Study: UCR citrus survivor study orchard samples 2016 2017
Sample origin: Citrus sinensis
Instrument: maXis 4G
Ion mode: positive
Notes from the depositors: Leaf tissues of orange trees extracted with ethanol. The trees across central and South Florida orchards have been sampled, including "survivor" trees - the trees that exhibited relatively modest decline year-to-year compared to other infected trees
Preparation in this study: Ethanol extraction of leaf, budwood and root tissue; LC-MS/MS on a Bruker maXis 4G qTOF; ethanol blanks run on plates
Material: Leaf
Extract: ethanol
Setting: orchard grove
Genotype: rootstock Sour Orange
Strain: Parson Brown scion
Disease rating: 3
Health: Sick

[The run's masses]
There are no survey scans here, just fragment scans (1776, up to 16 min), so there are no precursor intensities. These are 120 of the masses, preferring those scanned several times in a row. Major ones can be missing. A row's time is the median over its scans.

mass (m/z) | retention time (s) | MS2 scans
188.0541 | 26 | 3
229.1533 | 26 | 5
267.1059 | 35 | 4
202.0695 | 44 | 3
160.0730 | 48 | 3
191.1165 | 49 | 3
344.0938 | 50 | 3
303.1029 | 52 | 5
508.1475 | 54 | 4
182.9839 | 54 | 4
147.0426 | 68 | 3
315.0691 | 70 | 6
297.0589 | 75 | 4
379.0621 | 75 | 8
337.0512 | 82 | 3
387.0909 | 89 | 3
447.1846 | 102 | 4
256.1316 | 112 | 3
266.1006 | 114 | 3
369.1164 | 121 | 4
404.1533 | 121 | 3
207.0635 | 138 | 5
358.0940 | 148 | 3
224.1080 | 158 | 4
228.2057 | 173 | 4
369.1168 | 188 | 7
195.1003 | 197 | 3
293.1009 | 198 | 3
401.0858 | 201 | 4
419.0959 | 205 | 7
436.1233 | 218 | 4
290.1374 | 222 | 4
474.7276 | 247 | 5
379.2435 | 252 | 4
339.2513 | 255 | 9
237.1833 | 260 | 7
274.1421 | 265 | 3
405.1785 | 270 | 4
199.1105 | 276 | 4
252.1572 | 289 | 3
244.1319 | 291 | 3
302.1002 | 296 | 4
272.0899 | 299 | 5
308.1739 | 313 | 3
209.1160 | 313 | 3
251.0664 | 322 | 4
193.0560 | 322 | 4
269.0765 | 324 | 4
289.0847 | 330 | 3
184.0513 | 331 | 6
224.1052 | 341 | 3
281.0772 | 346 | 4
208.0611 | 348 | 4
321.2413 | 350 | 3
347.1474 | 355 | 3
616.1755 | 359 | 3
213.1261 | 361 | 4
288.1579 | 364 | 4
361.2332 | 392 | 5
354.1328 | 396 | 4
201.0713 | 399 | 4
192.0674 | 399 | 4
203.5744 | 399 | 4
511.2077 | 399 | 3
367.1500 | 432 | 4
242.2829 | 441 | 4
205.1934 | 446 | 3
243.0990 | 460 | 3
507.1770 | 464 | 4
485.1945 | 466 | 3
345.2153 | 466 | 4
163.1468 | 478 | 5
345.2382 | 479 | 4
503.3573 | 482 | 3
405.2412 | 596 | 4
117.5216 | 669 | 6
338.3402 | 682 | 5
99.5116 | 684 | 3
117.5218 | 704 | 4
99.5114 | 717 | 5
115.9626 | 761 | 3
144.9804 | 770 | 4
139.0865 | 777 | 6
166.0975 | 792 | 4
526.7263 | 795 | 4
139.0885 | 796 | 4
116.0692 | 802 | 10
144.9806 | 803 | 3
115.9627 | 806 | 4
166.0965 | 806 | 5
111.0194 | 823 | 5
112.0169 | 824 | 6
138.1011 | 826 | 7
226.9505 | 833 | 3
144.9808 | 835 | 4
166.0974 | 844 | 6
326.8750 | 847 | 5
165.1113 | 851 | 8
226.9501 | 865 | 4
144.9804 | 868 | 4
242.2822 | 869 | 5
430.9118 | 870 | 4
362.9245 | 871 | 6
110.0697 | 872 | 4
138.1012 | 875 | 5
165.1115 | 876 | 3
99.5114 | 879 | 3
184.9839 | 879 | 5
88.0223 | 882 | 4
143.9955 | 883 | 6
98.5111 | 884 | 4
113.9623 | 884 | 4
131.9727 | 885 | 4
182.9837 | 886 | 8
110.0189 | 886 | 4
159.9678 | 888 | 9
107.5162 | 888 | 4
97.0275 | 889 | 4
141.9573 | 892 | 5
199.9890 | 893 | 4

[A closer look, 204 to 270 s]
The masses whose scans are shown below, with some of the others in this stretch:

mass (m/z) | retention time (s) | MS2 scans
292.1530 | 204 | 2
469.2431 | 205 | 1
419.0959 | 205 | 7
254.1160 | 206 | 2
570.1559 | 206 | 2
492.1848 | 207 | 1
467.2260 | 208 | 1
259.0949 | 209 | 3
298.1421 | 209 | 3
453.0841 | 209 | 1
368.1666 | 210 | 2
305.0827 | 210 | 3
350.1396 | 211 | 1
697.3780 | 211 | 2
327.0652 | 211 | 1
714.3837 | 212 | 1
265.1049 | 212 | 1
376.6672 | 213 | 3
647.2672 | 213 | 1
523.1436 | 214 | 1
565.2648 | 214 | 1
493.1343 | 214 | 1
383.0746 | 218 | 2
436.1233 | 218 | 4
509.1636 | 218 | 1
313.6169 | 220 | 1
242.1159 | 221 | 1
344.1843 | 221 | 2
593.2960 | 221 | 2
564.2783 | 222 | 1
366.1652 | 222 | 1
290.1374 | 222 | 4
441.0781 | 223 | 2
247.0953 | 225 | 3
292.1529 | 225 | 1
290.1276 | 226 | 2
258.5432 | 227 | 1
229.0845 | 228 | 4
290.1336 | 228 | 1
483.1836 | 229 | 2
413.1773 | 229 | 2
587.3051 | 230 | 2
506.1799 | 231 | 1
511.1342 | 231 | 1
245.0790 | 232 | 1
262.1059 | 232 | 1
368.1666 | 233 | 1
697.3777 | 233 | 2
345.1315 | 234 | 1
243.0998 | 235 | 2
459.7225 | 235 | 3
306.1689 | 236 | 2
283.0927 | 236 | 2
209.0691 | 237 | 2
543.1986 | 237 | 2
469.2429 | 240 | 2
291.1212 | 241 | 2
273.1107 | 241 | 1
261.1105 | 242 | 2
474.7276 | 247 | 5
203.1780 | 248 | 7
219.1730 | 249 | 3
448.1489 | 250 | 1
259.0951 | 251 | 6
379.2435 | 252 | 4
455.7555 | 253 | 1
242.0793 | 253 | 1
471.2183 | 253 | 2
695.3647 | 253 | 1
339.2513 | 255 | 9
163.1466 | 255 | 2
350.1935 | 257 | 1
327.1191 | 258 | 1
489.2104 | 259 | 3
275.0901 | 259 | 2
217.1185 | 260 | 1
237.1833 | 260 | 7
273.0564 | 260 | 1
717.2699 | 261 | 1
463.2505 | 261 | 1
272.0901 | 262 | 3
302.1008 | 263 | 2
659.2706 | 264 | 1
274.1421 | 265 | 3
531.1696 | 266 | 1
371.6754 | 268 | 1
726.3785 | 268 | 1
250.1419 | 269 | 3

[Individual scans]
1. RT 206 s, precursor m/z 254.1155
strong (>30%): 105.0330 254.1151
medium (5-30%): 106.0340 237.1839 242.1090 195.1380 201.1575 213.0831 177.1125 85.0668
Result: Tentative composition C16H16NO2+. Estimated probability 0.61.

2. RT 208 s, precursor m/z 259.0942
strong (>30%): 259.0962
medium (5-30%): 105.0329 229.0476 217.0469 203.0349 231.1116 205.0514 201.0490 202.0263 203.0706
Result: Neutral losses: C3H6 to 217.0469. Candidate ion formulas, none certain: C15H15O4+ 0.70. Top candidate: [M+H]+ of C15H14O4.

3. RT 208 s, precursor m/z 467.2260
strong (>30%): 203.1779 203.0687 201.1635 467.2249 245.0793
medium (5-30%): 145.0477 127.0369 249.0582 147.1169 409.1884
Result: Tentative composition C24H35O9+. This scan alone may not settle the call. Estimated probability 0.73.

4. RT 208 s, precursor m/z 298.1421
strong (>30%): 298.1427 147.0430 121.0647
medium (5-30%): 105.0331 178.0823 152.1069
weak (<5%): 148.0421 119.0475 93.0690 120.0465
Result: Tentative composition C18H20NO3+. This scan alone may not settle the call. Estimated probability 0.82.

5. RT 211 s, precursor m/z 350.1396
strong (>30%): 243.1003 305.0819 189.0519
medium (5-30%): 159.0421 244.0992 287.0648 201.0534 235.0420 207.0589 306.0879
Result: Neutral losses: C2H7N to 305.0819. Candidate ion formulas, none certain: C18H24NO4S+ 0.60. Top candidate: [M+H]+ of C18H23NO4S.

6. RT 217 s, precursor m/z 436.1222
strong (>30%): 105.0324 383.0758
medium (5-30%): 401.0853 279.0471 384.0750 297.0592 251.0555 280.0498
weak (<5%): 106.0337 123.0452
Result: Ion C20H22NO10+, likely [M+NH4]+ of C20H18O10; structure open. Estimated probability 0.94. Likely class: Organooxygen compounds.
Chance of each structure for C20H18O10 [M+NH4]+: O=C(OC(C(=O)O)C(O)C(O)C(OC(=O)c1ccccc1)C(=O)O)c1ccccc1 (in silico) (14%) | O=C(OC(C(=O)O)C(O)C(OC(=O)c1ccccc1)C(O)C(=O)O)c1ccccc1 (in silico) (4%) | none of these (82%)

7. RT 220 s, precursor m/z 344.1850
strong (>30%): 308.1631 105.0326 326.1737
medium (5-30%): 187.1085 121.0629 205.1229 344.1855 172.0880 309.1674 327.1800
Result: Ion formula C20H26NO4+; adduct and structure open. Estimated probability 1.00. Likely class: Benzene and substituted derivatives.

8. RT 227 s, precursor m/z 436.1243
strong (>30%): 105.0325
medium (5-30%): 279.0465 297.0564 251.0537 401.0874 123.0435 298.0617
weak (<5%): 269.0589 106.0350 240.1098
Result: Ion C20H22NO10+, likely [M+NH4]+ of C20H18O10; structure open. Estimated probability 0.95. Likely class: Organooxygen compounds.
Chance of each structure for C20H18O10 [M+NH4]+: O=C(OC(C(=O)O)C(O)C(O)C(OC(=O)c1ccccc1)C(=O)O)c1ccccc1 (in silico) (14%) | O=C(OC(C(=O)O)C(O)C(OC(=O)c1ccccc1)C(O)C(=O)O)c1ccccc1 (in silico) (4%) | none of these (82%)

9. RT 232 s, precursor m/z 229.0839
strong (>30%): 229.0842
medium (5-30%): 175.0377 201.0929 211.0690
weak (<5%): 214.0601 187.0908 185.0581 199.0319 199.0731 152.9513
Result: Ion formula C14H13O3+; adduct and structure open. Estimated probability 0.98. Likely class: Coumarins and derivatives.
Chance of each structure: Marmesin, CC(C)(O)C1Cc2cc3ccc(=O)oc3cc2O1 as [M+H-H2O]+ (20%) | 2-prop-1-en-2-yl-2,3-dihydrofuro[2,3-g]chromen-6-one, C=C(C)C1Cc2cc3oc(=O)ccc3cc2O1 as [M+H]+ (9%) | Aegelinol, CC1(C)Oc2cc3oc(=O)ccc3cc2CC1O as [M+H-H2O]+ (4%) | none of these (67%)

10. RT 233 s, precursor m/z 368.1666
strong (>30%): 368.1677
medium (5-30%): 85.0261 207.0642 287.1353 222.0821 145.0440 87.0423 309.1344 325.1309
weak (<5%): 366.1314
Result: Fragments with one fitting formula: 87.0423 C4H7O2+.

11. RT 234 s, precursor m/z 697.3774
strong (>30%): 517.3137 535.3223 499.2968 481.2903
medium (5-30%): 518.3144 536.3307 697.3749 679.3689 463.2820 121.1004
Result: Neutral losses: C6H10O5 to 535.3223, C6H12O6 to 517.3137. Ion C36H57O13+, likely [M+H]+ of C36H56O13; structure open. This scan alone may not settle the call. Estimated probability 0.85.

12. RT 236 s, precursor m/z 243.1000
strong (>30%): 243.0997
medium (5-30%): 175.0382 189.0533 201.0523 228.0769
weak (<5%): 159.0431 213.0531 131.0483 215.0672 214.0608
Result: Ion formula C15H15O3+; adduct and structure open. Estimated probability 1.00. Likely class: Coumarins and derivatives.

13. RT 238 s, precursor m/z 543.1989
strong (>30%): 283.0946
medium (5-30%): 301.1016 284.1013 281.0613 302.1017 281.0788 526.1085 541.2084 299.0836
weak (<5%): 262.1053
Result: Ion formula C30H32NaO8+; adduct and structure open. Estimated probability 0.94.

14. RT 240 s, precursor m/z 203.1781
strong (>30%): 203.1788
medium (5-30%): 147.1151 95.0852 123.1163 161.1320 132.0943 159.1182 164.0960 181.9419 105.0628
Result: Ion formula C15H23+; adduct and structure open. Estimated probability 0.96.

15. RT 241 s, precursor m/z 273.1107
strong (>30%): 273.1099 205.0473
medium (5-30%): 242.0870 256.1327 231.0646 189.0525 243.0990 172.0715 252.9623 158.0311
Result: Neutral losses: CH2O to 243.0990, C3H6 to 231.0646, C5H8 to 205.0473. Ion C16H17O4+, likely [M+H]+ of C16H16O4; structure open.

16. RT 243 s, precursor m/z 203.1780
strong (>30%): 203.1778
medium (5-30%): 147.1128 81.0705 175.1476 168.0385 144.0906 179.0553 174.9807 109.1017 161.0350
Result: Neutral losses: C2H4 to 175.1476. Ion formula C15H23+; adduct and structure open. This scan alone may not settle the call.

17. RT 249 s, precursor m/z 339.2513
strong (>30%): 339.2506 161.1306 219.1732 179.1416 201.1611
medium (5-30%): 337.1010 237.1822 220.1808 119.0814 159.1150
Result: Ion C20H35O4+, likely [M+H]+ of C20H34O4; structure open. Estimated probability 0.90.

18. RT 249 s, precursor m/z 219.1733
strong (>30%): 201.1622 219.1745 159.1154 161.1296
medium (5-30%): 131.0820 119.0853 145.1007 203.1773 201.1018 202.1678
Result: Neutral losses: H2O to 201.1622. Fragments with one fitting formula: 159.1154 C12H15+, 145.1007 C11H13+, 119.0853 C9H11+.

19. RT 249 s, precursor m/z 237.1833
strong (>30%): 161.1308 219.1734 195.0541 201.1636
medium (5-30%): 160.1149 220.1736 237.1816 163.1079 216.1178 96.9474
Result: Neutral losses: H2O to 219.1734. Ion formula C15H25O2+; adduct and structure open. Some main peaks are unassigned, so the spectrum may be mixed.

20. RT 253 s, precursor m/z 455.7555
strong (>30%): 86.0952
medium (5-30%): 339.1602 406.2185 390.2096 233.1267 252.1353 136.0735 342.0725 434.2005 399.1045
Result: Fragments with one fitting formula: 86.0952 C5H12N+.

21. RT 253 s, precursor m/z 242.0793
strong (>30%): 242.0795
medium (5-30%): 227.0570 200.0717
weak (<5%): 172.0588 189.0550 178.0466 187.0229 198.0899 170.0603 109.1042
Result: Neutral losses: CO2 to 198.0899. Tentative composition C14H12NO3+.

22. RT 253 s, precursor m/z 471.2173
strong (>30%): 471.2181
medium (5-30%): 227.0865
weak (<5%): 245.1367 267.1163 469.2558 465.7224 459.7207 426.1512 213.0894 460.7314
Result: Ion C21H36NaO10+, likely [M+Na]+ of C21H36O10; structure open. This scan alone may not settle the call. Estimated probability 0.89.

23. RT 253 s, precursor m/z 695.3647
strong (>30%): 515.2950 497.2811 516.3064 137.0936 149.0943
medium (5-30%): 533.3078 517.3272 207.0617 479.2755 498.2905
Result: No confident match or formula.

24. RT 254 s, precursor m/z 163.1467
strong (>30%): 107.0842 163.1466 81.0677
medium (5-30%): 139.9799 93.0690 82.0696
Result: Ion formula C12H19+; adduct and structure open. Estimated probability 1.00.

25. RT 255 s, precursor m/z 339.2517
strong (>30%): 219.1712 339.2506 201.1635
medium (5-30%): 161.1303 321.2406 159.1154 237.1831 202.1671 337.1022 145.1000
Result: Ion C20H35O4+, likely [M+H]+ of C20H34O4; structure open. Estimated probability 0.91.

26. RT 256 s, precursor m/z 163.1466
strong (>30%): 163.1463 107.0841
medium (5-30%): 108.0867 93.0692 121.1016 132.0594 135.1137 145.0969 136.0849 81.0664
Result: Neutral losses: C4H8 to 107.0841. Ion formula C12H19+; adduct and structure open.

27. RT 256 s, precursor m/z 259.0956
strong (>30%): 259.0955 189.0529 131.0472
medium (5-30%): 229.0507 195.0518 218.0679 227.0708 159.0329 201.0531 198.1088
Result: Ion C15H15O4+, likely [M+H]+ of C15H14O4; structure open. Estimated probability 0.94. Likely class: Coumarins and derivatives.
Chance of each structure for C15H14O4 [M+H]+: 2-(7-methoxy-2-oxochromen-8-yl)-3-methylbut-2-enal, COc1ccc2ccc(=O)oc2c1C(C=O)=C(C)C (21%) | 4-(7-methoxy-2-oxochromen-8-yl)-2-methylbut-2-enal, COc1ccc2ccc(=O)oc2c1CC=C(C)C=O (5%) | Murrayone, C=C(C)C(=O)Cc1c(OC)ccc2ccc(=O)oc12 (4%) | none of these (70%)

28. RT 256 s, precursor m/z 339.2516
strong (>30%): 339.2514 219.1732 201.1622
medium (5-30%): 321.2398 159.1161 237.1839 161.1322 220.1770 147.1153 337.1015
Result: Ion C20H35O4+, likely [M+H]+ of C20H34O4; structure open. Estimated probability 0.92.

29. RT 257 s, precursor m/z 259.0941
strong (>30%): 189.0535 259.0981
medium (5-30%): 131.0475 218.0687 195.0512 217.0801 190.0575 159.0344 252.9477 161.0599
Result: Candidate ion formulas, none certain: C15H15O4+ 0.57. Top candidate: [M+H]+ of C15H14O4. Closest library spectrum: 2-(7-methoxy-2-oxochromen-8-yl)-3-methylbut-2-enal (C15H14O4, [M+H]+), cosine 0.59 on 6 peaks; too weak to name it.

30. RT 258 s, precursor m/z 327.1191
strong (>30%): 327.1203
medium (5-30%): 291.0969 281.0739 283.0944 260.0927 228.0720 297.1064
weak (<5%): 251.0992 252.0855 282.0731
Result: Neutral losses: 2 H2O to 291.0969.

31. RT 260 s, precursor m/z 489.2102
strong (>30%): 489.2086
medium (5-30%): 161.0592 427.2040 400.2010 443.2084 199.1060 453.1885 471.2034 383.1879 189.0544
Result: Neutral losses: 2 H2O to 453.1885. Tentative composition C26H33O9+. This scan alone may not settle the call.

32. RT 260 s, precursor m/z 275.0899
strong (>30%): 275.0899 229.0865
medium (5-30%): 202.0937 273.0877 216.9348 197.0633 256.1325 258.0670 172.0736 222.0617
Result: Ion formula C15H15O5+; adduct and structure open. This scan alone may not settle the call.

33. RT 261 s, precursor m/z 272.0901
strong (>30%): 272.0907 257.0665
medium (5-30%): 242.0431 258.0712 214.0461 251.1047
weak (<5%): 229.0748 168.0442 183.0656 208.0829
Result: Tentative composition C15H14NO4+. This scan alone may not settle the call. Estimated probability 0.82.

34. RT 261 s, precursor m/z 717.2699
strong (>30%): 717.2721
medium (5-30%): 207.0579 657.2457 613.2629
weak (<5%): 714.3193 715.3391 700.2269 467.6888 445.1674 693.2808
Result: Neutral losses: C2H4O2 to 657.2457.

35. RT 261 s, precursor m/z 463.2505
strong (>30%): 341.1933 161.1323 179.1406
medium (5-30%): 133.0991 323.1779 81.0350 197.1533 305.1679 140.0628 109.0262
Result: Fragments with one fitting formula: 133.0991 C10H13+.

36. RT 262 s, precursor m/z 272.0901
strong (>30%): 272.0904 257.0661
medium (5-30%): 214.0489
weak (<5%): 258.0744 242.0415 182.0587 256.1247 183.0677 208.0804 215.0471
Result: Ion C15H14NO4+, likely [M+H]+ of C15H13NO4; structure open. Estimated probability 0.95.

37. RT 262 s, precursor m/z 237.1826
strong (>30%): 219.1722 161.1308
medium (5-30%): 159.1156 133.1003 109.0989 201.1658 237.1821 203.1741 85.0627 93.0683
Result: Ion formula C15H25O2+; adduct and structure open. Estimated probability 1.00.

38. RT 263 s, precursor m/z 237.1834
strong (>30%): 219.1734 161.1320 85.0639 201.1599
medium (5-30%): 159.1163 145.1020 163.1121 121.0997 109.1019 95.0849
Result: Ion formula C15H25O2+; adduct and structure open. Estimated probability 1.00.

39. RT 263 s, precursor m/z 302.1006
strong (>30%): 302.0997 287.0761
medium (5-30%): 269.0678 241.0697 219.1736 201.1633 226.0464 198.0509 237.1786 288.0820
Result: Ion C16H16NO5+, likely [M+H]+ of C16H15NO5; structure open.

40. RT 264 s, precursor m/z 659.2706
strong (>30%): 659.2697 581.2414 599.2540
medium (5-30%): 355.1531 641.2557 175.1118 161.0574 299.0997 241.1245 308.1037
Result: Neutral losses: H2O to 641.2557.

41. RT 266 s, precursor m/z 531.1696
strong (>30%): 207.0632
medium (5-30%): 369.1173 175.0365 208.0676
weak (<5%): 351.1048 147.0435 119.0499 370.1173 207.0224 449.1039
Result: Neutral losses: C6H10O5 to 369.1173. Candidate ion formulas, none certain: C27H28N2NaO8+ 0.11. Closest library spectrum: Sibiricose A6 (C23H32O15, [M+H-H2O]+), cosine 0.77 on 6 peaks; too weak to name it.

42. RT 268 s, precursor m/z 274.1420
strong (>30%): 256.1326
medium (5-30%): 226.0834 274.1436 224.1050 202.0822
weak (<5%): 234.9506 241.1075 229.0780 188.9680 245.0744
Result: Ion formula C16H20NO3+; adduct and structure open. This scan alone may not settle the call.

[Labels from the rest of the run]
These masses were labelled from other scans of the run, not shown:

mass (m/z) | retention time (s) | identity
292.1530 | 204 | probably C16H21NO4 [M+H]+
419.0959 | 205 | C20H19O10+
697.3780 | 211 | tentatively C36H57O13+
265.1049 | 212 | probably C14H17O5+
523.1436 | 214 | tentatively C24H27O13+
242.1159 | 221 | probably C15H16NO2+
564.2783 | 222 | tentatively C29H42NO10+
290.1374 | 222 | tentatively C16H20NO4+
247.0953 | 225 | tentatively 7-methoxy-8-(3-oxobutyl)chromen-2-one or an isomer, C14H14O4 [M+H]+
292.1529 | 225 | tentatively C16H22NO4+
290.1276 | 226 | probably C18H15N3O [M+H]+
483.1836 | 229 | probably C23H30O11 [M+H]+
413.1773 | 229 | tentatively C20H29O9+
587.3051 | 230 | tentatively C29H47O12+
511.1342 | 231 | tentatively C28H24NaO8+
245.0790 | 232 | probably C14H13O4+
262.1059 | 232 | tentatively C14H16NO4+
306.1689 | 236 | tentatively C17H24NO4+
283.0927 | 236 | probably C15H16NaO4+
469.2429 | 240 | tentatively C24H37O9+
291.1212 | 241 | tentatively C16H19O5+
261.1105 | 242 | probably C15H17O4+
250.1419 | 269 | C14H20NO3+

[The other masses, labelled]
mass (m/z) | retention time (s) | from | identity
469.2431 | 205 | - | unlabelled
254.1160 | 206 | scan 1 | tentatively C16H16NO2+
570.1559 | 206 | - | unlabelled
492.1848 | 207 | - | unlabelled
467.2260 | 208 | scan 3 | tentatively C24H35O9+
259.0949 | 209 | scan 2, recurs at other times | unlabelled (perhaps background, or a peak's tail)
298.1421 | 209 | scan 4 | tentatively C18H20NO3+
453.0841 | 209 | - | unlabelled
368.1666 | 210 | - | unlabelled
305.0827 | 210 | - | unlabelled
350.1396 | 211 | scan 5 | unlabelled
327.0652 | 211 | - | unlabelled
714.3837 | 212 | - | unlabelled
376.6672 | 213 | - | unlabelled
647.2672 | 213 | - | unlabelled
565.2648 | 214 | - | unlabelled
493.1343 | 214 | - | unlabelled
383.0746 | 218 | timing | probably [M+H-2H2O]+ of the molecule that gives 436.1233 (C20H18O10)
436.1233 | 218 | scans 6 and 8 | probably C20H18O10 [M+NH4]+
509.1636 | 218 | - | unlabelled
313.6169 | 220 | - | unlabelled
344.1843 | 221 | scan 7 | C20H26NO4+
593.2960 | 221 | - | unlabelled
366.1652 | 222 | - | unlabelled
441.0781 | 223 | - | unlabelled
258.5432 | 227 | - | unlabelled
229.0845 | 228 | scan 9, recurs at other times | C14H13O3+ (perhaps background, or a peak's tail)
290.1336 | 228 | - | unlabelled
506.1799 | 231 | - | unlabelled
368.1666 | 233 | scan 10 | unlabelled
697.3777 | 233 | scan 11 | probably C36H56O13 [M+H]+
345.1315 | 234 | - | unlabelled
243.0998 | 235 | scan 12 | C15H15O3+
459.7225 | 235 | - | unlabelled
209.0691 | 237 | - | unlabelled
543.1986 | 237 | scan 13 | C30H32NaO8+
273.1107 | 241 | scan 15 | probably C16H16O4 [M+H]+
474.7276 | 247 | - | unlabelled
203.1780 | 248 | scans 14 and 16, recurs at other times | C15H23+ (perhaps background, or a peak's tail)
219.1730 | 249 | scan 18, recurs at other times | unlabelled (perhaps background, or a peak's tail)
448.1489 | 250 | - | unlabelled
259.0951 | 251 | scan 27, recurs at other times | probably C15H14O4 [M+H]+ (perhaps background, or a peak's tail)
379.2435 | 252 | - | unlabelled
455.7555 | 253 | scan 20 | unlabelled
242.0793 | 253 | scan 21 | tentatively C14H12NO3+
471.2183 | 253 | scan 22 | probably C21H36O10 [M+Na]+
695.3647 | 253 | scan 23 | unlabelled
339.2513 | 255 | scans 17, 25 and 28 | probably C20H34O4 [M+H]+
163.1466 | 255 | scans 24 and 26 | C12H19+
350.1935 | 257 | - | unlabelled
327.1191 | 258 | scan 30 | unlabelled
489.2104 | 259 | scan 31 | tentatively C26H33O9+
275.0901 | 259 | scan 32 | probably C15H15O5+
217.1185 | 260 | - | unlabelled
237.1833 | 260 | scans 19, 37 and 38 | probably C15H25O2+ (the spectrum may be mixed)
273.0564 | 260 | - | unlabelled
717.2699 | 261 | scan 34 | unlabelled
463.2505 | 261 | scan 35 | unlabelled
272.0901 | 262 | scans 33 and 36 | probably C15H13NO4 [M+H]+
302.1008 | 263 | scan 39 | probably C16H15NO5 [M+H]+
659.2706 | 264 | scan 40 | unlabelled
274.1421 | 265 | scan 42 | probably C16H20NO3+
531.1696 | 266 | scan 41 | unlabelled
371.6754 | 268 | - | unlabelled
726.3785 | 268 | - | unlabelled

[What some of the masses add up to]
- At 218 s, 2 masses probably come from one molecule, C20H18O10: 436.1233 [M+NH4]+ and 383.0746 [M+H-2H2O]+.